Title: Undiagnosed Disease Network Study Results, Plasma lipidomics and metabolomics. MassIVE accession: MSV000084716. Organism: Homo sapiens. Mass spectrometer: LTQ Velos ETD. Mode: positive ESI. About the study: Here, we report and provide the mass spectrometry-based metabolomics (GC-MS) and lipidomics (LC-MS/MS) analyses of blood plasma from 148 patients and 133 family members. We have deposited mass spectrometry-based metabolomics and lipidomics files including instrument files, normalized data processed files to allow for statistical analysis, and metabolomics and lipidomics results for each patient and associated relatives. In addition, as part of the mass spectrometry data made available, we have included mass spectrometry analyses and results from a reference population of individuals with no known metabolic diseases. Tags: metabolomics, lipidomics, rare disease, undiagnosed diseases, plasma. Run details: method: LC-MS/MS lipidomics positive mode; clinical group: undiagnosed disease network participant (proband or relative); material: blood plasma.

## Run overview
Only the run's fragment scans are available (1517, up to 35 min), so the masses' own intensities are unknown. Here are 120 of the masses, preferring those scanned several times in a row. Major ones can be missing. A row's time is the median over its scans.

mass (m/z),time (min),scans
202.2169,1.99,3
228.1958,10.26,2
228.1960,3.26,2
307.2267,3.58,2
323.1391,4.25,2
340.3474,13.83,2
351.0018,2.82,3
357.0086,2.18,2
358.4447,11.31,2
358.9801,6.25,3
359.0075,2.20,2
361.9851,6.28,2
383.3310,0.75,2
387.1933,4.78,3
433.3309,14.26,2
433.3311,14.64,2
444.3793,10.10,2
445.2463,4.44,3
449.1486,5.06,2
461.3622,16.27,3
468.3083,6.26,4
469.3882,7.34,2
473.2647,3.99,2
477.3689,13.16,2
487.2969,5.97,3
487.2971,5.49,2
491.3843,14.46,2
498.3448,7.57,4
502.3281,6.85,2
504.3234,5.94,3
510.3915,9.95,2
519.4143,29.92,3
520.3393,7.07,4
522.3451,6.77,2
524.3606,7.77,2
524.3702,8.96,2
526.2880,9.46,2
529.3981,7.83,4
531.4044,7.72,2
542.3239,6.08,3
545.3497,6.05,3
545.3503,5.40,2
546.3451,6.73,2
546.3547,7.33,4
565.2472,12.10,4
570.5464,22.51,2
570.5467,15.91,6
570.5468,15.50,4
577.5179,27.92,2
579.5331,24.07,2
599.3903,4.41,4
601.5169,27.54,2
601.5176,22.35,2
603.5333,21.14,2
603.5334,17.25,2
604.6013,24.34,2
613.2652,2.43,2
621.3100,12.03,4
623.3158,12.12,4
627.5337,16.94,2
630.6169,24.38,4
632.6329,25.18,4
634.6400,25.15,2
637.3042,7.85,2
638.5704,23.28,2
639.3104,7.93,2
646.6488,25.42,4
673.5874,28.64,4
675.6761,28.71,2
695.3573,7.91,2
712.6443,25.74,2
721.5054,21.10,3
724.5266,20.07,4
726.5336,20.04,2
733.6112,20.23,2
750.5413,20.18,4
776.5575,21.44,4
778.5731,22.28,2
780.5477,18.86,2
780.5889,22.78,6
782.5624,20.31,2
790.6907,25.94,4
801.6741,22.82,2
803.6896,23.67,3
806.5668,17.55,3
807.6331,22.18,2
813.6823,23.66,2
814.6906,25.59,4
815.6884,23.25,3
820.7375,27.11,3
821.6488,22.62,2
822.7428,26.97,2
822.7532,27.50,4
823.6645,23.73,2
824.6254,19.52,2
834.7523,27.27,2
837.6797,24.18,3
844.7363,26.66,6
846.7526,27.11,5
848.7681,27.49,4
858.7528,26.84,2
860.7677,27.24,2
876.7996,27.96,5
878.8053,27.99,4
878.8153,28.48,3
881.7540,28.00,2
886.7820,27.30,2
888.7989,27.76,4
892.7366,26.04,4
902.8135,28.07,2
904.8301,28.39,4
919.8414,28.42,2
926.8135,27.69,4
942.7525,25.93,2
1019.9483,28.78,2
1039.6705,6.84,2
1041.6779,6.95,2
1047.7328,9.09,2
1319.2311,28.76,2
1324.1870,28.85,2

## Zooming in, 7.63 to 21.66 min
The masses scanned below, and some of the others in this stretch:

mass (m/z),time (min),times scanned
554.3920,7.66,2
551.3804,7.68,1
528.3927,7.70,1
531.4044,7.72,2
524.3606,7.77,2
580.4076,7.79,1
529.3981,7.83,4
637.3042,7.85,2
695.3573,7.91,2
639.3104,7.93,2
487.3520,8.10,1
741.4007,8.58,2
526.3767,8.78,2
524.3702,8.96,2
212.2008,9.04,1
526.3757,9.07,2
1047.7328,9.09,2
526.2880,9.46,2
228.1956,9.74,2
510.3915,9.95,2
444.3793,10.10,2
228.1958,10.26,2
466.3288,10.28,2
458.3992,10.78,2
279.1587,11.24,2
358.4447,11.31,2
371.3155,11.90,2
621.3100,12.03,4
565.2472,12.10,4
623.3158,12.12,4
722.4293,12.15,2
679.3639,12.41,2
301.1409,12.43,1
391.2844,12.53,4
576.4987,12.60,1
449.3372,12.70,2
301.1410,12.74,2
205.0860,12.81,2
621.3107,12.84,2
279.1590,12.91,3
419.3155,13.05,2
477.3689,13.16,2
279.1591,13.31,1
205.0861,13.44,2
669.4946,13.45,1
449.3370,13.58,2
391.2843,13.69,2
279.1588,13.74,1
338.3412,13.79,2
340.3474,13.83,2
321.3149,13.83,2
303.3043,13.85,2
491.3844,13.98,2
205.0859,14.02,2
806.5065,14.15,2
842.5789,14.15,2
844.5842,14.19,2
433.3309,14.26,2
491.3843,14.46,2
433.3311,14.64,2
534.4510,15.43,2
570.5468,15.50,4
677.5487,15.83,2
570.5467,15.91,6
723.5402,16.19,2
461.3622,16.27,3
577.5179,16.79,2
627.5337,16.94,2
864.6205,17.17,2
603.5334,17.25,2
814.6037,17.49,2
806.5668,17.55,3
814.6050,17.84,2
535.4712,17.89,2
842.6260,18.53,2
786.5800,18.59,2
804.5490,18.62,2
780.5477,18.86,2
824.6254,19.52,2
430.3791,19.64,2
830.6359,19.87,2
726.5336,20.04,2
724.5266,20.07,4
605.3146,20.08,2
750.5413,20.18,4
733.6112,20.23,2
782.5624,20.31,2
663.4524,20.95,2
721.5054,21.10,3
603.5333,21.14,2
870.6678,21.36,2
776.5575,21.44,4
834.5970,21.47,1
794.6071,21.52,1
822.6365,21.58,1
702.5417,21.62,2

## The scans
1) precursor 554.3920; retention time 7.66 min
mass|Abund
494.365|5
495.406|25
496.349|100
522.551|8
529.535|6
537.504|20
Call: Tentative composition C26H57N3O7P+. This scan alone may not settle the call.

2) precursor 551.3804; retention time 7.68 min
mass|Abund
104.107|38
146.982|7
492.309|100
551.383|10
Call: Neutral losses: C3H9N to 492.309. Low-mass fragments fit 104.107 C5H14NO+.

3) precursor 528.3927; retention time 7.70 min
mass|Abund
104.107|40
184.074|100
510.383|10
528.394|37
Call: Neutral losses: H2O to 510.383. Low-mass fragments fit 104.107 C5H14NO+.

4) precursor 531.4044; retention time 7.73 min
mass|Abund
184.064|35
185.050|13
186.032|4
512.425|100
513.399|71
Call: Tentative composition C33H55O5+. This scan alone may not settle the call. Much of the strong signal is not assigned to this ion.

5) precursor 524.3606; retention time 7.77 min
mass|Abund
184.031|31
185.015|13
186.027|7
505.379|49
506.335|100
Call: Composition C26H53NO7P+; not identified further. Likely class: Glycerophospholipids. What was isolated is the M+2 isotope of that ion.

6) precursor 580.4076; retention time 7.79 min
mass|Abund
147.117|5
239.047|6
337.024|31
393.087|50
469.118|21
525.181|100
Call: Tentative composition C28H59N3O7P+. This scan alone may not settle the call. Much of the strong signal is not assigned to this ion.

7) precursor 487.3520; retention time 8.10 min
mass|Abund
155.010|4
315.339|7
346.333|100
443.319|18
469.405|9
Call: Candidate ion formulas, none certain: C29H47N2O4+, score 0.16. Neutral losses: C2H8NO4P to 346.333.

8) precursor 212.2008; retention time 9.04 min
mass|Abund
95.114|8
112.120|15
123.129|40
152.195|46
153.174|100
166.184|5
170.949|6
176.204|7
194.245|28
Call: Tentative composition C13H26NO+. Much of the strong signal is not assigned to this ion.

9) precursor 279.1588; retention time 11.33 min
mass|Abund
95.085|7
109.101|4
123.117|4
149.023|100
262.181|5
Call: C16H22O4, [M+H]+: Dibutyl phthalate or an isomer (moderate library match). CCCCOC(=O)c1ccccc1C(=O)OCCCC. (Benzene and substituted derivatives).
Annotated peaks:
m/z 95.085 C7H11+ loss of C9H12O4
m/z 109.101 C8H13+ loss of C8H10O4
m/z 123.117 C9H15+ loss of C7H8O4
m/z 149.023 C8H5O3+ loss of C8H18O

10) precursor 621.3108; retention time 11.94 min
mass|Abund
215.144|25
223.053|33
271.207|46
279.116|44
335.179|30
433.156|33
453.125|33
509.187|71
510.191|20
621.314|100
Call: Likely formula C33H50O7P2 ([M+H]+, ion C33H51O7P2+). Likely class: Benzene and substituted derivatives.
Annotated peaks:
m/z 215.144 C15H19O+
m/z 223.053 C11H12O3P+
m/z 271.207 C19H27O+
m/z 279.116 C15H20O3P+
m/z 433.156 C19H31O7P2+ loss of C14H20
m/z 453.125 C21H27O7P2+ loss of C12H24
m/z 509.187 C25H35O7P2+ loss of C8H16
m/z 621.314 C33H51O7P2+ precursor

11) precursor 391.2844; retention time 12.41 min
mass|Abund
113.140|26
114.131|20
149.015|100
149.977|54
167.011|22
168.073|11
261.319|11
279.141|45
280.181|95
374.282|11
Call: Tentative composition C24H39O4+. This scan alone may not settle the call. Much of the strong signal is not assigned to this ion.

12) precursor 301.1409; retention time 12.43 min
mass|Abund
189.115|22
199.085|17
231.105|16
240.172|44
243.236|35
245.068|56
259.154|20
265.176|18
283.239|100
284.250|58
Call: Tentative composition C16H22NaO4+. This scan alone may not settle the call. Much of the strong signal is not assigned to this ion.

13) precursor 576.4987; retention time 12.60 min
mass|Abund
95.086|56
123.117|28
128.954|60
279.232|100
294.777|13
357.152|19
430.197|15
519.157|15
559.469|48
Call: Tentative composition C36H66NO4+.
Annotated peaks:
m/z 95.086 C7H11+
m/z 123.117 C9H15+
m/z 279.232 C18H31O2+

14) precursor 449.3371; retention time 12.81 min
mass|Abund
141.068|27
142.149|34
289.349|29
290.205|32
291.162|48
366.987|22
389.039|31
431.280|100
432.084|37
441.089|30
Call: Tentative composition C26H45N2O4+. This scan alone may not settle the call. Much of the strong signal is not assigned to this ion.

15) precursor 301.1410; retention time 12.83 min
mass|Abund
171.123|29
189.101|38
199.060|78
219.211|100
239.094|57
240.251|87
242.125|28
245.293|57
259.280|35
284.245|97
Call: Composition C16H22NaO4+; not identified further. Another ion of the same compound would help confirm this. Much of the strong signal is not assigned to this ion.

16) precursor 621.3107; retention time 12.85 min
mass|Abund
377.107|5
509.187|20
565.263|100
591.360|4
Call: Composition C33H51O7P2+; not identified further. This scan alone may not settle the call.

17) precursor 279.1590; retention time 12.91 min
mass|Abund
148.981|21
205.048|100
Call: Composition C16H23O4+; not identified further. This scan alone may not settle the call. Much of the strong signal is not assigned to this ion.

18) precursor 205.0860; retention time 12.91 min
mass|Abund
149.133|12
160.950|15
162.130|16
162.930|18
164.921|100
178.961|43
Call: Likely inorganic or metal-containing ion.

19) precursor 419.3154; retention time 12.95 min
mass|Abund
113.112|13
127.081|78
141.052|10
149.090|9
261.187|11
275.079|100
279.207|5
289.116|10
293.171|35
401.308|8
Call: Tentative composition C26H43O4+. This scan alone may not settle the call. Much of the strong signal is not assigned to this ion.

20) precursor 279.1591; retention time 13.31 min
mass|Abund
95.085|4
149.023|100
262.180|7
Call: Likely formula C16H22O4 ([M+H]+, ion C16H23O4+). Likely class: Benzene and substituted derivatives.
Annotated peaks:
m/z 95.085 C7H11+ loss of C9H12O4
m/z 149.023 C8H5O3+ loss of C8H18O

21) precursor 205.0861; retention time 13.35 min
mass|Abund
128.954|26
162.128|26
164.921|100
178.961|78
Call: Likely inorganic or metal-containing ion. This scan alone may not settle the call.

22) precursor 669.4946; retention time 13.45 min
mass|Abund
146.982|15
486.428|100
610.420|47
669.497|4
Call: Tentatively the lipid SM 30:1;O2 (C35H71N2O6P, [M+Na]+).
Annotated peaks:
m/z 146.982 C2H5NaO4P+
m/z 486.428 C30H57NNaO2+ loss of C5H14NO4P
m/z 610.420 C32H62NNaO6P+ loss of C3H9N
m/z 669.497 C35H71N2NaO6P+ precursor

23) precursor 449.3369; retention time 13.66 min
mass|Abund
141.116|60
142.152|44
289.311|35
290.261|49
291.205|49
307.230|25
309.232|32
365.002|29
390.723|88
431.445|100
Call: Tentative composition C26H45N2O4+. This scan alone may not settle the call. Much of the strong signal is not assigned to this ion.

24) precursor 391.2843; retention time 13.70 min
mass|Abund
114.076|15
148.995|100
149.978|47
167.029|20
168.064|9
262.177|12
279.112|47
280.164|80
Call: Tentative composition C24H39O4+. This scan alone may not settle the call. Much of the strong signal is not assigned to this ion.

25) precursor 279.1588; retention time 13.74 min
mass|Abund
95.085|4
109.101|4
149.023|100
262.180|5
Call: Likely formula C16H22O4 ([M+H]+, ion C16H23O4+). Likely class: Benzene and substituted derivatives.
Annotated peaks:
m/z 95.085 C7H11+ loss of C9H12O4
m/z 109.101 C8H13+ loss of C8H10O4
m/z 149.023 C8H5O3+ loss of C8H18O

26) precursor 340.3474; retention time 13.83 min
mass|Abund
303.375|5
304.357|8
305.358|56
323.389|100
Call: Tentative composition C22H44NO+. What was isolated is the M+2 isotope of that ion.

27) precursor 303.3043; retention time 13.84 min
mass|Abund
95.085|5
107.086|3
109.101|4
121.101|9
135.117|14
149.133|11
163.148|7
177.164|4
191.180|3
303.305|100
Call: Composition C22H39+; not identified further. May be an in-source fragment.
Annotated peaks:
m/z 95.085 C7H11+
m/z 107.086 C8H11+ loss of C14H28
m/z 109.101 C8H13+ loss of C14H26
m/z 121.101 C9H13+ loss of C13H26
m/z 135.117 C10H15+ loss of C12H24
m/z 149.133 C11H17+ loss of C11H22
m/z 163.148 C12H19+ loss of C10H20
m/z 177.164 C13H21+ loss of C9H18
m/z 191.180 C14H23+ loss of C8H16
m/z 303.305 C22H39+ precursor

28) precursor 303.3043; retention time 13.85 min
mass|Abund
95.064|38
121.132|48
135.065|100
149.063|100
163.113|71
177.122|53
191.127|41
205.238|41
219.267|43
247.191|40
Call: Composition C22H39+; not identified further. This scan alone may not settle the call. Much of the strong signal is not assigned to this ion.

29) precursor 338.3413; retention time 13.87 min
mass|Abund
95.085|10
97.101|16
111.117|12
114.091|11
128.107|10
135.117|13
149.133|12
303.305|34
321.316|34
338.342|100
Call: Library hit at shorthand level: FA 22:1 amide | C22H43NO | [M+H]+. Class: fatty acid amide.
Annotated peaks:
m/z 97.101 C7H13+
m/z 111.117 C8H15+
m/z 114.091 C6H12NO+
m/z 128.107 C7H14NO+
m/z 135.117 C10H15+
m/z 149.133 C11H17+
m/z 303.305 C22H39+ loss of H2O + NH3
m/z 321.316 C22H41O+ loss of NH3
m/z 338.342 C22H44NO+ precursor

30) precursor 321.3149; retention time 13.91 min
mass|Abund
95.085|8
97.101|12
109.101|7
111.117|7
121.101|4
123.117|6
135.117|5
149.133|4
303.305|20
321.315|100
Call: Comes out with scan 29, and the two masses fit one molecule, C22H43NO, as [M+H]+ there and [M+H-NH3]+ here. So this ion is probably C22H41O+.
Annotated peaks:
m/z 95.085 C7H11+
m/z 97.101 C7H13+
m/z 109.101 C8H13+
m/z 111.117 C8H15+
m/z 121.101 C9H13+
m/z 123.117 C9H15+ loss of C13H26O
m/z 135.117 C10H15+ loss of C12H26O
m/z 149.133 C11H17+ loss of C11H24O
m/z 303.305 C22H39+ loss of H2O
m/z 321.315 C22H41O+ precursor

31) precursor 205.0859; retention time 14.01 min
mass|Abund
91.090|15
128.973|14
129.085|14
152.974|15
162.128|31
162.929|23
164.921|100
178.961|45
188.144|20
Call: Likely inorganic or metal-containing ion. This scan alone may not settle the call.

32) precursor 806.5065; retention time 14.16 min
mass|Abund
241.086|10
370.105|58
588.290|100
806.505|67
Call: Tentative composition C48H69N3NaO6+. This scan alone may not settle the call.

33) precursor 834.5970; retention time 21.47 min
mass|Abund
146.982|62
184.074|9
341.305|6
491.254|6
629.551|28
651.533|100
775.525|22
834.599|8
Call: Tentative composition C46H86NNaO8P+. Likely class: Glycerophospholipids.
Annotated peaks:
m/z 146.982 C2H5NaO4P+
m/z 341.305 C21H41O3+
m/z 491.254 C25H41NaO6P+
m/z 775.525 C43H77NaO8P+ loss of C3H9N
m/z 834.599 C46H86NNaO8P+ precursor

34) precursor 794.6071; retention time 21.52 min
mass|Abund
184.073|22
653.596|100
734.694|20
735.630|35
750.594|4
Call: Tentative composition C46H85NO7P+. This scan alone may not settle the call.

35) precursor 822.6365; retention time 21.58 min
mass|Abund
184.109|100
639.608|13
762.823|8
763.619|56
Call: Tentative composition C48H89NO7P+.
Annotated peaks:
m/z 184.109 C6H19NO3P+
m/z 639.608 C44H79O2+ loss of C4H10NO5P

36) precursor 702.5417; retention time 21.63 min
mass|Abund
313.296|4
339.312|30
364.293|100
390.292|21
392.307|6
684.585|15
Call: Tentative composition C39H77NO7P+. This scan alone may not settle the call.

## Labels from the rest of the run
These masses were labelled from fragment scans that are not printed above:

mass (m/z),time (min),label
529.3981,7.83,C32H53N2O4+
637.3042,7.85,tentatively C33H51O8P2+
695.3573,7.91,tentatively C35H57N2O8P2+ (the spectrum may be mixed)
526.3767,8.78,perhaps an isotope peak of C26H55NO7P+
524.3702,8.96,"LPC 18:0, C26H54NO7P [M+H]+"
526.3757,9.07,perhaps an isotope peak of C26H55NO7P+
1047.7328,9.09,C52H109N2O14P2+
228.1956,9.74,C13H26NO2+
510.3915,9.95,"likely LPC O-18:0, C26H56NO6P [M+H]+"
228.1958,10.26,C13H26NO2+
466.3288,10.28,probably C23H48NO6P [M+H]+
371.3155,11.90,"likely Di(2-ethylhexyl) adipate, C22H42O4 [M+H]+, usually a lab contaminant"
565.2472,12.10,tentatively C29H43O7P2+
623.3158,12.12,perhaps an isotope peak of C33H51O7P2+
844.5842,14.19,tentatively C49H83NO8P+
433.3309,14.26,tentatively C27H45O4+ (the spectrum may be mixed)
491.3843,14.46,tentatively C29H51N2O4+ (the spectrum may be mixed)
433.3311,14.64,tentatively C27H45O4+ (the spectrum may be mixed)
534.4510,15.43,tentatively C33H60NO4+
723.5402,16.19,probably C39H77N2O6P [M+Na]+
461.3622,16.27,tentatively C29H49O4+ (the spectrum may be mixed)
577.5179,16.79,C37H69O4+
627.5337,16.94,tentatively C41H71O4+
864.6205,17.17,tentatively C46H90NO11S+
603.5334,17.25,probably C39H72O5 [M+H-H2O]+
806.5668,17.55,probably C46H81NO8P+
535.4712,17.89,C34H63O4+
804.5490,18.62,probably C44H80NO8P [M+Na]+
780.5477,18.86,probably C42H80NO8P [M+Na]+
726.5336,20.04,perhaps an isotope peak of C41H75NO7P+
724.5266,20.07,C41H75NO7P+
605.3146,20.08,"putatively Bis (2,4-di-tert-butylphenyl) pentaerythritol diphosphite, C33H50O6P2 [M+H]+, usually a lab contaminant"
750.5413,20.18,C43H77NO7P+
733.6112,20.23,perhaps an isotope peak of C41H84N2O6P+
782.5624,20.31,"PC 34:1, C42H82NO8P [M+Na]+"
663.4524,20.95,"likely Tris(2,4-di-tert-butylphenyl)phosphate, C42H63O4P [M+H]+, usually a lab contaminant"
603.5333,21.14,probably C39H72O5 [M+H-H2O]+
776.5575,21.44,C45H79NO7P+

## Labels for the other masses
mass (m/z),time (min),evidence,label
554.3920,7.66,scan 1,tentatively C26H57N3O7P+
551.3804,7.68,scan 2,no label
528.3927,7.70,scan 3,no label
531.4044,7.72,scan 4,tentatively C33H55O5+ (the spectrum may be mixed)
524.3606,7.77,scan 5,perhaps an isotope peak of C26H53NO7P+
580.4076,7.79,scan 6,tentatively C28H59N3O7P+ (the spectrum may be mixed)
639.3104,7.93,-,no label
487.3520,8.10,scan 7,no label
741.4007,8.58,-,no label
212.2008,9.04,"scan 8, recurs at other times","tentatively C13H26NO+ (the spectrum may be mixed) (perhaps background, or a peak's tail)"
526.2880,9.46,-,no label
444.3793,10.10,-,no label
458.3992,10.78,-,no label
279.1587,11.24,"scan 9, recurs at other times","tentatively Dibutyl phthalate or an isomer, C16H22O4 [M+H]+, usually a lab contaminant (perhaps background, or a peak's tail)"
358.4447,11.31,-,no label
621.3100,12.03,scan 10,probably C33H50O7P2 [M+H]+
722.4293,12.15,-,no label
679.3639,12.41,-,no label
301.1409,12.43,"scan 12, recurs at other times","tentatively C16H22NaO4+ (the spectrum may be mixed) (perhaps background, or a peak's tail)"
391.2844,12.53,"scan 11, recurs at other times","tentatively C24H39O4+ (the spectrum may be mixed) (perhaps background, or a peak's tail)"
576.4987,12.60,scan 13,tentatively C36H66NO4+
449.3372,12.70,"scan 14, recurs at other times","tentatively C26H45N2O4+ (the spectrum may be mixed) (perhaps background, or a peak's tail)"
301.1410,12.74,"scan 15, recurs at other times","probably C16H22NaO4+ (the spectrum may be mixed) (perhaps background, or a peak's tail)"
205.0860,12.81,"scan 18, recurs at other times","probably an inorganic or metal-containing ion (perhaps background, or a peak's tail)"
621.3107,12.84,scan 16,probably C33H51O7P2+
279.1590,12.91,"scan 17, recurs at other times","probably C16H23O4+ (the spectrum may be mixed) (perhaps background, or a peak's tail)"
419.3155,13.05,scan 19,tentatively C26H43O4+ (the spectrum may be mixed)
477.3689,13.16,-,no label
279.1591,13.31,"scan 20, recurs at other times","probably C16H22O4 [M+H]+ (perhaps background, or a peak's tail)"
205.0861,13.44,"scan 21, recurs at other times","probably an inorganic or metal-containing ion (perhaps background, or a peak's tail)"
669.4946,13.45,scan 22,"tentatively SM 30:1;O2, C35H71N2O6P [M+Na]+"
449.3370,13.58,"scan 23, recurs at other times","tentatively C26H45N2O4+ (the spectrum may be mixed) (perhaps background, or a peak's tail)"
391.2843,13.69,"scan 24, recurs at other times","tentatively C24H39O4+ (the spectrum may be mixed) (perhaps background, or a peak's tail)"
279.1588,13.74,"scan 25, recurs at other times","probably C16H22O4 [M+H]+ (perhaps background, or a peak's tail)"
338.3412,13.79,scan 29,"putatively FA 22:1 amide, C22H43NO [M+H]+, usually a lab contaminant"
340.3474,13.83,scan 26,perhaps an isotope peak of C22H44NO+
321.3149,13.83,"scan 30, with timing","probably [M+H-NH3]+ of the molecule that gives 338.3412 (putatively FA 22:1 amide), usually a lab contaminant"
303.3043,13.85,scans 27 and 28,C22H39+
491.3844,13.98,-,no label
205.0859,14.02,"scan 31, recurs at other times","probably an inorganic or metal-containing ion (perhaps background, or a peak's tail)"
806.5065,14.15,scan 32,tentatively C48H69N3NaO6+
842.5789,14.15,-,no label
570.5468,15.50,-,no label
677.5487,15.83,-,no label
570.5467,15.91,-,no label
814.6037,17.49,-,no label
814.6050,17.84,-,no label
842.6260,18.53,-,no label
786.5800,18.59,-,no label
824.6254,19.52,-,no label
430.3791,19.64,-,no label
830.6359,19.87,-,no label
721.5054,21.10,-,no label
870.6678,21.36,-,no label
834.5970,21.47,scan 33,tentatively C46H86NNaO8P+
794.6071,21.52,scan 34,tentatively C46H85NO7P+
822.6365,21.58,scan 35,tentatively C48H89NO7P+
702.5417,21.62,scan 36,tentatively C39H77NO7P+

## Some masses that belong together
- At 13.79 min, 2 masses probably come from one molecule, putatively FA 22:1 amide (C22H43NO), usually a lab contaminant: 338.3412 [M+H]+ and 321.3149 [M+H-NH3]+.